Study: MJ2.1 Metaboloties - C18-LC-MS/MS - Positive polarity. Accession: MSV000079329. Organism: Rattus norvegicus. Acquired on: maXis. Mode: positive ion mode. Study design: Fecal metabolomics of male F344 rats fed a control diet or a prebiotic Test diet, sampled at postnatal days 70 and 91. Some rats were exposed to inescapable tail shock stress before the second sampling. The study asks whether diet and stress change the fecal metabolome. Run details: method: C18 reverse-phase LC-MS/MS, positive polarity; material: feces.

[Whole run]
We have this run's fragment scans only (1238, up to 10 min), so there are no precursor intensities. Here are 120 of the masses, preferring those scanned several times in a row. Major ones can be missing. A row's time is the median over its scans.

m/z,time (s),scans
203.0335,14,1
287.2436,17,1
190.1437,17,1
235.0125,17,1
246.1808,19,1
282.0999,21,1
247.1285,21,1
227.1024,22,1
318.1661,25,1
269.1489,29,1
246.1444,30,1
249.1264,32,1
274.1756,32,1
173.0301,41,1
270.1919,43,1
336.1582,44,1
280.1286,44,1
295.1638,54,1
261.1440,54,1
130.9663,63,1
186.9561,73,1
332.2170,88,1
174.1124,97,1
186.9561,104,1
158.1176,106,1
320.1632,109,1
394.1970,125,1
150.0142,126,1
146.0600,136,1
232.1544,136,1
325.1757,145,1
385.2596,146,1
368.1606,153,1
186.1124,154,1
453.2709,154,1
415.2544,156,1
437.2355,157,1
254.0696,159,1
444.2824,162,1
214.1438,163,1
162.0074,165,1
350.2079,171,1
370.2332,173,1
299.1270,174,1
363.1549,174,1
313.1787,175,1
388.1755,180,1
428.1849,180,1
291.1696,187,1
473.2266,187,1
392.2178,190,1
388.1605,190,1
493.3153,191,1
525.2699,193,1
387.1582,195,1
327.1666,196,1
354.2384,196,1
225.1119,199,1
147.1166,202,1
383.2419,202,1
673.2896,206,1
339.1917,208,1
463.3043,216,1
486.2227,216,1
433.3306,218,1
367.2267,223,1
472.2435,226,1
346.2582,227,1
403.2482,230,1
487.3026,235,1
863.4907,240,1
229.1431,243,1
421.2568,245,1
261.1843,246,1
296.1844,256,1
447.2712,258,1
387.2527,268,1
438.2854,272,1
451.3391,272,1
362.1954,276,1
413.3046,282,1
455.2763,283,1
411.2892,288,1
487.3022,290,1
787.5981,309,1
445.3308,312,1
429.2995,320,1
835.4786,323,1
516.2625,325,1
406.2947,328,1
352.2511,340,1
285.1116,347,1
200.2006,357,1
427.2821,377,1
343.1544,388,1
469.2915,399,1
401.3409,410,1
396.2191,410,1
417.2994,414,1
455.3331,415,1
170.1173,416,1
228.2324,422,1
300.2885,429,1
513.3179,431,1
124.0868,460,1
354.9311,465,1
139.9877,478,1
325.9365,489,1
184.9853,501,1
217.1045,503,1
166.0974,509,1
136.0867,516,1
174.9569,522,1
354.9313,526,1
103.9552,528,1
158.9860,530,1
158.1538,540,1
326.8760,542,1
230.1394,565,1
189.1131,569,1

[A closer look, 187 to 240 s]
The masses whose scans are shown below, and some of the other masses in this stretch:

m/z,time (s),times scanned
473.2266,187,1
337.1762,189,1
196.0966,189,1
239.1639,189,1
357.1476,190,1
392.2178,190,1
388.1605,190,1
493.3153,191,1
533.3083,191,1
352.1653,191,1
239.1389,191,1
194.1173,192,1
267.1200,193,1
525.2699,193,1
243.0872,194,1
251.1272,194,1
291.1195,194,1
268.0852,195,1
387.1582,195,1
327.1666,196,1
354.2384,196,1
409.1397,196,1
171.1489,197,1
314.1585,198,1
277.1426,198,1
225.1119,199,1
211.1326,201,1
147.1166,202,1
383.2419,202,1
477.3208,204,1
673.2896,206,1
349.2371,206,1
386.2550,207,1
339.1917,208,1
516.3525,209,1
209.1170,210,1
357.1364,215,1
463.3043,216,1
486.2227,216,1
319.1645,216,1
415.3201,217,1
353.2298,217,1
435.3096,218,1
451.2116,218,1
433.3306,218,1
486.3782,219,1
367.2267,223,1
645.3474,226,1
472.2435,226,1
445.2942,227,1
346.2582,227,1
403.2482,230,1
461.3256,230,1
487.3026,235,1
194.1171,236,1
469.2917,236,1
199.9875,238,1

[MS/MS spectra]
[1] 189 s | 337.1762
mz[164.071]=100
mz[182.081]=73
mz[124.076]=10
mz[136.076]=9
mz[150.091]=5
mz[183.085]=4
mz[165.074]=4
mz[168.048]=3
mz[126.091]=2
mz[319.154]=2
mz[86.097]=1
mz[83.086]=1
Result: C17H25N2O5+; most likely C17H24N2O5 as [M+H]+. No structure assigned. A better scan would help confirm this.
Assigned peaks: 182.081: C9H12NO3+; 164.071: C9H10NO2+; 150.091: C9H12NO+; 136.076: C8H10NO+; 124.076: C7H10NO+

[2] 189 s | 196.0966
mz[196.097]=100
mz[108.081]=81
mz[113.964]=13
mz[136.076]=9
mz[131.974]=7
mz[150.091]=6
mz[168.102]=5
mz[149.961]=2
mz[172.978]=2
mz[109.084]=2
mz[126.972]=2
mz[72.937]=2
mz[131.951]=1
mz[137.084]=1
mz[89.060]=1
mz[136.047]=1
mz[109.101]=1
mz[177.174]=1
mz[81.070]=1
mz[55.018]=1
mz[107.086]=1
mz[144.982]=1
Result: C10H14NO3+; most likely C10H13NO3 as [M+H]+. No structure assigned.
Ranked candidates for C10H13NO3 [M+H]+: 3-(5-formyl-2,4-dimethyl-1H-pyrrol-3-yl)propanoic acid, Cc1[nH]c(C=O)c(C)c1CCC(=O)O (50%); methyl 3-(2-formyl-4-methyl-1H-pyrrol-3-yl)propanoate, COC(=O)CCc1c(C)c[nH]c1C=O (7%); 3-(4-ethyl-5-formyl-1H-pyrrol-3-yl)propanoic acid, CCc1c(CCC(=O)O)c[nH]c1C=O (6%); something else (37%)
Assigned peaks: 196.097: C10H14NO3+ precursor; 168.102: C9H14NO2+ loss of CO; 150.091: C9H12NO+ loss of CH2O2; 136.076: C8H10NO+ loss of C2H4O2; 108.081: C7H10N+ loss of C3H4O3

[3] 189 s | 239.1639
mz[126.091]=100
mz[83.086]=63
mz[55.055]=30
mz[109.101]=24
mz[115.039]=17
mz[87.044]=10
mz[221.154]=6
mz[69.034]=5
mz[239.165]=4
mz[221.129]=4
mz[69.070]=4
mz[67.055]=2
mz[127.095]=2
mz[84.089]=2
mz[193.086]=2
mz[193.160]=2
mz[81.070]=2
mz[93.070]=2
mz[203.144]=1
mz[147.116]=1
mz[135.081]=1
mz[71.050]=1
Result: C14H23O3+; most likely C14H22O3 as [M+H]+. No structure assigned.
Ranked candidates for C14H22O3 [M+H]+: cyclohexanecarbonyl cyclohexanecarboxylate, O=C(OC(=O)C1CCCCC1)C1CCCCC1 (11%); something else (89%)
Assigned peaks: 239.165: C14H23O3+ precursor; 221.154: C14H21O2+ loss of H2O; 115.039: C5H7O3+; 109.101: C8H13+; 87.044: C4H7O2+; 83.086: C6H11+; 69.070: C5H9+; 69.034: C4H5O+; 55.055: C4H7+

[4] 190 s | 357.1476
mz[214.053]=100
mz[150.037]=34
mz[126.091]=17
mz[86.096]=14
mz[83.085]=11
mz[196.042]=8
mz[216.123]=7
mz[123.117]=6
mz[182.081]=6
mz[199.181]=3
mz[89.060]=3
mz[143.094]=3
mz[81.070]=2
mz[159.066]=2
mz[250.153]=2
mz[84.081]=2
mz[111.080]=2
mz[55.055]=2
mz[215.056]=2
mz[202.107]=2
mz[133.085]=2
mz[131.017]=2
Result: Small ions: 126.091 C7H12NO+, 123.117 C9H15+, 86.096 C5H12N+, 83.085 C6H11+. Candidate ion formulas, none certain: C16H25N2O5S+ 0.48.

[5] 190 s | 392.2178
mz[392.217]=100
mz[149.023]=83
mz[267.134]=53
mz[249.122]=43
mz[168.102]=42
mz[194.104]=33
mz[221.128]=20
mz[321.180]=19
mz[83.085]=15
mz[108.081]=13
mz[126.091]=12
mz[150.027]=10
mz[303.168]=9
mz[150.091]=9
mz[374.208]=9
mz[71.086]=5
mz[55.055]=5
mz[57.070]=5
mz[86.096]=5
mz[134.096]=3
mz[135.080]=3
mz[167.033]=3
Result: Best ion formula, uncertain: C20H30N3O5+.
Assigned peaks: 392.217: C20H30N3O5+ precursor; 374.208: C20H28N3O4+ loss of H2O; 321.180: C17H25N2O4+ loss of C3H5NO; 267.134: C13H19N2O4+; 249.122: C13H17N2O3+; 221.128: C12H17N2O2+; 194.104: C10H14N2O2+•; 168.102: C9H14NO2+; 150.091: C9H12NO+; 149.023: C8H5O3+; 134.096: C9H12N+; 126.091: C7H12NO+; 108.081: C7H10N+; 86.096: C5H12N+; 83.085: C6H11+; 71.086: C5H11+; 57.070: C4H9+; 55.055: C4H7+

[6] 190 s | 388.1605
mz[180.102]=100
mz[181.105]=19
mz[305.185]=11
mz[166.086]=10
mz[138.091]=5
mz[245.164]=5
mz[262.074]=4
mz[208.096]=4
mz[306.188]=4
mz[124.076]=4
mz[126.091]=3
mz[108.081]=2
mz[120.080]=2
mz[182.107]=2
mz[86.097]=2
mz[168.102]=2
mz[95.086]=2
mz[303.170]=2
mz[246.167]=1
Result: Candidate ion formulas, none certain: C14H28N3NaO6P+ 0.35.

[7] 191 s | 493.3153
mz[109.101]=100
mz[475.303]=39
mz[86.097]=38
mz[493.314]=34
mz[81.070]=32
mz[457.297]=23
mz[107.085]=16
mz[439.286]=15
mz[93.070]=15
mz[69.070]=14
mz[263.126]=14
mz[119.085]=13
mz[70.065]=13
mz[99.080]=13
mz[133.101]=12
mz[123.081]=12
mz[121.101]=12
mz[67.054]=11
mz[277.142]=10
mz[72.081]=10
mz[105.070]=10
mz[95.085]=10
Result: Small ions: 133.101 C10H13+, 123.081 C8H11O+, 121.101 C9H13+, 119.085 C9H11+, 109.101 C8H13+, 107.085 C8H11+, 105.070 C8H9+, 99.080 C6H11O+, 95.085 C7H11+, 93.070 C7H9+, 86.097 C5H12N+, 81.070 C6H9+, 72.081 C4H10N+, 70.065 C4H8N+, 69.070 C5H9+, 67.054 C5H7+.

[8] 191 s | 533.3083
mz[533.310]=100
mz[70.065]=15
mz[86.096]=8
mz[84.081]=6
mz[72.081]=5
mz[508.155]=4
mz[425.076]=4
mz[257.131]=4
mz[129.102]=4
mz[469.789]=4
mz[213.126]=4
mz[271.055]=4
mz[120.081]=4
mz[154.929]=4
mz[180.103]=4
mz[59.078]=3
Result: Small ions: 129.102 C6H13N2O+, 120.081 C8H10N+, 86.096 C5H12N+, 84.081 C5H10N+, 72.081 C4H10N+, 70.065 C4H8N+.

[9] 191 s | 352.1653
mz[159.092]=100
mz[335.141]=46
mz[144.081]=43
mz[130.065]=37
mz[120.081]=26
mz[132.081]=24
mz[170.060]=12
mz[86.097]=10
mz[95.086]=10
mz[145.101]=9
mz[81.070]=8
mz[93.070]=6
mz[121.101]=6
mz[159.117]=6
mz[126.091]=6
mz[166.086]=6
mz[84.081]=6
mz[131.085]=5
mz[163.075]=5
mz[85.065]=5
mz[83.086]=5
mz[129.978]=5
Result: Likely Trp-Phe, NC(Cc1c[nH]c2ccccc12)C(=O)NC(Cc1ccccc1)C(=O)O or a close isomer (C20H21N3O3, [M+H]+).
Assigned peaks: 170.060: C11H8NO+; 166.086: C9H12NO2+; 163.075: C10H11O2+; 159.117: C12H15+; 159.092: C10H11N2+; 145.101: C11H13+; 144.081: C10H10N+; 132.081: C9H10N+; 131.085: C10H11+; 130.065: C9H8N+; 126.091: C7H12NO+; 121.101: C9H13+; 120.081: C8H10N+; 95.086: C7H11+; 93.070: C7H9+; 86.097: C5H12N+; 85.065: C5H9O+; 84.081: C5H10N+; 83.086: C6H11+; 81.070: C6H9+

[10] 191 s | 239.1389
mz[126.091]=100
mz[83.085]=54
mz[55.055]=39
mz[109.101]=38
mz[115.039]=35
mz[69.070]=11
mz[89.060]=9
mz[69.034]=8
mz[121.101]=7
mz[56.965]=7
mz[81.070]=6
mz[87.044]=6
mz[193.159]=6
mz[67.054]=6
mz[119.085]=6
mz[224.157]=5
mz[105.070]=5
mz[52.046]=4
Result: Best ion formula, uncertain: C12H19N2O3+.
Assigned peaks: 126.091: C7H12NO+; 121.101: C9H13+; 119.085: C9H11+; 115.039: C5H7O3+; 109.101: C8H13+; 105.070: C8H9+; 87.044: C4H7O2+; 83.085: C6H11+; 81.070: C6H9+; 69.070: C5H9+; 69.034: C4H5O+; 67.054: C5H7+; 55.055: C4H7+

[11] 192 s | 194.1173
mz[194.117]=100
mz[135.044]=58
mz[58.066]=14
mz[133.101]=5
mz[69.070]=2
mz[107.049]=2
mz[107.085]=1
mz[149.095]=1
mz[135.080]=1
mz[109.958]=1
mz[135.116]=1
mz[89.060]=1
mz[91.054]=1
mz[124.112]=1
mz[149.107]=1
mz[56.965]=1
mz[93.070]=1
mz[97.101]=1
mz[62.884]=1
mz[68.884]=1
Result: [M]+ of C11H16NO2; best candidate, uncertain: (4-carboxyphenyl)methyl-trimethylazanium, C[N+](C)(C)Cc1ccc(C(=O)O)cc1.
Ranked candidates for C11H16NO2 [M]+: (4-carboxyphenyl)methyl-trimethylazanium, C[N+](C)(C)Cc1ccc(C(=O)O)cc1 (56%); (3-carboxyphenyl)methyl-trimethylazanium, C[N+](C)(C)Cc1cccc(C(=O)O)c1 (6%); something else (38%)
Assigned peaks: 194.117: C11H16NO2+ precursor; 135.044: C8H7O2+ loss of C3H9N; 133.101: C10H13+ loss of CH3NO2; 58.066: C3H8N+

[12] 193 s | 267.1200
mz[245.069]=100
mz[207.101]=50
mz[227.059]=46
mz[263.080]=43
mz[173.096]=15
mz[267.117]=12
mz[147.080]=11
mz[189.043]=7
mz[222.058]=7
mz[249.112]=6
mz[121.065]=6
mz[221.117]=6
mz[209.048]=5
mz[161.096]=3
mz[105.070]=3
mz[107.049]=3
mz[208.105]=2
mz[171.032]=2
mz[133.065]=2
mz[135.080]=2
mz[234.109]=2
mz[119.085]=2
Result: Best ion formula, uncertain: C12H20NaO5+. Another ion of the same compound would help confirm this. Much of the strong signal is not assigned to this ion.

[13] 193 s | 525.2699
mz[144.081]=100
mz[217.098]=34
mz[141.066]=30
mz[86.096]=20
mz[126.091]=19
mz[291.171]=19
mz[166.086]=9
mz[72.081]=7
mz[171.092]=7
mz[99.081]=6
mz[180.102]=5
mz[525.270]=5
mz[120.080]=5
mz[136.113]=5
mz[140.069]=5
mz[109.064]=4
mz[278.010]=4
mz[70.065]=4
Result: Small ions: 171.092 C11H11N2+, 144.081 C10H10N+, 141.066 C6H9N2O2+, 126.091 C7H12NO+, 99.081 C6H11O+, 86.096 C5H12N+, 72.081 C4H10N+.

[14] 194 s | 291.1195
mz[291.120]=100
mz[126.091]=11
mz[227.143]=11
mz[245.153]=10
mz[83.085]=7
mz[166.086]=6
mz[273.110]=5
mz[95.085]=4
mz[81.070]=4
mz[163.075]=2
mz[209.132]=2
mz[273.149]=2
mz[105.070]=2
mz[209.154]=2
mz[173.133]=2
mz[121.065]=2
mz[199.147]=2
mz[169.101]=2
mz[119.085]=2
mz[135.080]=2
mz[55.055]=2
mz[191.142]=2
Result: C14H20NaO5+; most likely C14H20O5 as [M+Na]+. No structure assigned.

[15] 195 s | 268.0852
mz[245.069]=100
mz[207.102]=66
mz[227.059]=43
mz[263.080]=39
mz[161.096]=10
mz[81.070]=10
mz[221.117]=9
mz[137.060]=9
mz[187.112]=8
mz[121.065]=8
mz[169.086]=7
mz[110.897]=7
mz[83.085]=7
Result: Small ions: 137.060 C8H9O2+, 121.065 C8H9O+, 83.085 C6H11+, 81.070 C6H9+.

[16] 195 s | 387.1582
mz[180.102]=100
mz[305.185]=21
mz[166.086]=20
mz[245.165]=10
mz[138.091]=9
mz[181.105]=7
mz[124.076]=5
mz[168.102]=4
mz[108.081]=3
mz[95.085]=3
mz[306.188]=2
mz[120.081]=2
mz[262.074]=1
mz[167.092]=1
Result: Candidate ion formulas, none certain: C17H27N2O6S+ 0.64. The first would be C17H26N2O6S as [M+H]+. Under C17H27N2O6S+: assigned product ions: 305.185 C17H25N2O3+, 245.165 C15H21N2O+, 180.102 C10H14NO2+, 166.086 C9H12NO2+, 138.091 C8H12NO+, 124.076 C7H10NO+.

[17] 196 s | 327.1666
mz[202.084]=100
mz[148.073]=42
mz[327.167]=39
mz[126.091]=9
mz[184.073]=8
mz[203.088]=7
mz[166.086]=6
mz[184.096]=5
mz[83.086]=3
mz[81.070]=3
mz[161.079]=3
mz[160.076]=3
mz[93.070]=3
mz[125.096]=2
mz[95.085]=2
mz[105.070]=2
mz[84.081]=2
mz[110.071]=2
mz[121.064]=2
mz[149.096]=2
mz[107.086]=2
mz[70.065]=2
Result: Best ion formula, uncertain: C17H24N2NaO3+.
Assigned peaks: 327.167: C17H24N2NaO3+ precursor; 202.084: C10H13NNaO2+; 184.096: C9H14NO3+; 166.086: C9H12NO2+; 148.073: C7H11NNaO+; 126.091: C7H12NO+

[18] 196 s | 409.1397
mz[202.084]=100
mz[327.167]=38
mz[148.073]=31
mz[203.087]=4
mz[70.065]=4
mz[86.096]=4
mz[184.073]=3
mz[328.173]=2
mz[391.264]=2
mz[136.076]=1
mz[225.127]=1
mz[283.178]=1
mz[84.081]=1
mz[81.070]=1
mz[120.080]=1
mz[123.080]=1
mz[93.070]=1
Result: Candidate ion formulas, none certain: C17H26N2NaO6S+ 0.29.

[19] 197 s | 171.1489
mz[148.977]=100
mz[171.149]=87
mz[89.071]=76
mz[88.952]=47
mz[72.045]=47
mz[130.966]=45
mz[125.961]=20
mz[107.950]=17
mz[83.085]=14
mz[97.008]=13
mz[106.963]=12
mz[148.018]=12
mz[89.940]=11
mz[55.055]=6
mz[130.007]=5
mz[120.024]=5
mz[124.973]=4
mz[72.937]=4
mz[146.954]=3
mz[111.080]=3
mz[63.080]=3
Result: Best ion formula, uncertain: C9H19N2O+. Much of the strong signal is not assigned to this ion.

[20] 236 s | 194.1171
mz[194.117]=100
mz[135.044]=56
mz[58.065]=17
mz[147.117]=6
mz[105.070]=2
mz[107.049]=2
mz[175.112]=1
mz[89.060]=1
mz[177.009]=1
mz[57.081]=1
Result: [M]+ of C11H16NO2; best candidate, uncertain: (4-carboxyphenyl)methyl-trimethylazanium, C[N+](C)(C)Cc1ccc(C(=O)O)cc1.
Ranked candidates for C11H16NO2 [M]+: (4-carboxyphenyl)methyl-trimethylazanium, C[N+](C)(C)Cc1ccc(C(=O)O)cc1 (57%); (3-carboxyphenyl)methyl-trimethylazanium, C[N+](C)(C)Cc1cccc(C(=O)O)c1 (6%); something else (37%)
Assigned peaks: 194.117: C11H16NO2+ precursor; 135.044: C8H7O2+ loss of C3H9N; 105.070: C8H9+ loss of C3H7NO2; 58.065: C3H8N+

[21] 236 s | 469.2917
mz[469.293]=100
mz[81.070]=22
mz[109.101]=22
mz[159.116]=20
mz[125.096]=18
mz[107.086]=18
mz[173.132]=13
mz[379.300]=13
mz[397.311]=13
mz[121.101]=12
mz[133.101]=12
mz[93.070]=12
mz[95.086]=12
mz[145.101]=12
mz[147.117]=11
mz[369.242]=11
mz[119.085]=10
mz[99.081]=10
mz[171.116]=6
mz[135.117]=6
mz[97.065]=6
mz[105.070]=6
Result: Best ion formula, uncertain: C27H42NaO5+.
Assigned peaks: 469.293: C27H42NaO5+ precursor; 369.242: C24H33O3+; 173.132: C13H17+; 171.116: C13H15+; 159.116: C12H15+; 147.117: C11H15+; 145.101: C11H13+; 135.117: C10H15+; 133.101: C10H13+; 125.096: C8H13O+; 121.101: C9H13+; 119.085: C9H11+; 109.101: C8H13+; 107.086: C8H11+; 105.070: C8H9+; 99.081: C6H11O+; 97.065: C6H9O+; 95.086: C7H11+; 93.070: C7H9+; 81.070: C6H9+

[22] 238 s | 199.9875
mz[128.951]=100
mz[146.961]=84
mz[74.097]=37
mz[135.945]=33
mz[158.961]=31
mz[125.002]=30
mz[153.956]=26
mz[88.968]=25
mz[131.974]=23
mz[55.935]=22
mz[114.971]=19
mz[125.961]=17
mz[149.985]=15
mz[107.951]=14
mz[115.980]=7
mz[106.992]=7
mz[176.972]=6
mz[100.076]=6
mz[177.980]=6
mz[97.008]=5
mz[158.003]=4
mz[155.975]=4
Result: Likely inorganic or metal-containing ion.

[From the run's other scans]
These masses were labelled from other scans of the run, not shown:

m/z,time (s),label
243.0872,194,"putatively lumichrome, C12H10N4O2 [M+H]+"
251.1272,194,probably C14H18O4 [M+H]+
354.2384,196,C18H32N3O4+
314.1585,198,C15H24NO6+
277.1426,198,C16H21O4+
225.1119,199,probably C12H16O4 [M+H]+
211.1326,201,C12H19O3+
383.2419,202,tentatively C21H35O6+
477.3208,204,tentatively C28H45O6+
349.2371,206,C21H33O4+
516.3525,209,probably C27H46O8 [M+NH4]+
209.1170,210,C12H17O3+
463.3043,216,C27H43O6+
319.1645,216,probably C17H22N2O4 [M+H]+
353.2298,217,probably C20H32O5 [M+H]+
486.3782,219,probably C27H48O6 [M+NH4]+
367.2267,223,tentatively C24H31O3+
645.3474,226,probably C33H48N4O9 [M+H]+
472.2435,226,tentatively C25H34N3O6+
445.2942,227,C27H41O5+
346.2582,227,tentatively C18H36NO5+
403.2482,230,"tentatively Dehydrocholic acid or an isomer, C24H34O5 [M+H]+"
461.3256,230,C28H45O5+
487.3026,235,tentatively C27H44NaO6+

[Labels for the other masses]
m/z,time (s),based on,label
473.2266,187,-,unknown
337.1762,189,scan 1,probably C17H24N2O5 [M+H]+
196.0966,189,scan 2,probably C10H13NO3 [M+H]+
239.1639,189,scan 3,probably C14H22O3 [M+H]+
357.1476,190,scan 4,unknown
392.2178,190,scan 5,tentatively C20H30N3O5+
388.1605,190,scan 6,unknown
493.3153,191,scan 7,unknown
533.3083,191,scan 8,unknown
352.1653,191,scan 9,"likely Trp-Phe or an isomer, C20H21N3O3 [M+H]+"
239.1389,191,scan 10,tentatively C12H19N2O3+
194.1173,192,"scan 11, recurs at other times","tentatively (4-carboxyphenyl)methyl-trimethylazanium, C11H16NO2 [M]+, usually a lab contaminant (perhaps background, or a peak's tail)"
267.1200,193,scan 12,tentatively C12H20NaO5+ (the spectrum may be mixed)
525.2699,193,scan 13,unknown
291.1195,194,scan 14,probably C14H20O5 [M+Na]+
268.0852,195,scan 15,unknown
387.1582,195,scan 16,unknown
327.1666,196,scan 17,tentatively C17H24N2NaO3+
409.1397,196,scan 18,unknown
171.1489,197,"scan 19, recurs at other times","tentatively C9H19N2O+ (the spectrum may be mixed) (perhaps background, or a peak's tail)"
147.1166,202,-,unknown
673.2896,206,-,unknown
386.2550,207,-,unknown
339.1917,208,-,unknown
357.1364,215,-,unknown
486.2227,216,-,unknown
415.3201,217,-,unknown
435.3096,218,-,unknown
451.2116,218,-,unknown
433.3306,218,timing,probably [M+H-2H2O]+ of the molecule that gives 486.3782 (C27H48O6)
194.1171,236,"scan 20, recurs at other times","tentatively (4-carboxyphenyl)methyl-trimethylazanium, C11H16NO2 [M]+, usually a lab contaminant (perhaps background, or a peak's tail)"
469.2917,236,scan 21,tentatively C27H42NaO5+
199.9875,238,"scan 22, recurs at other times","probably an inorganic or metal-containing ion (perhaps background, or a peak's tail)"

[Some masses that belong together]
- At 219 s, 2 masses probably come from one molecule, C27H48O6: 486.3782 [M+NH4]+ and 433.3306 [M+H-2H2O]+.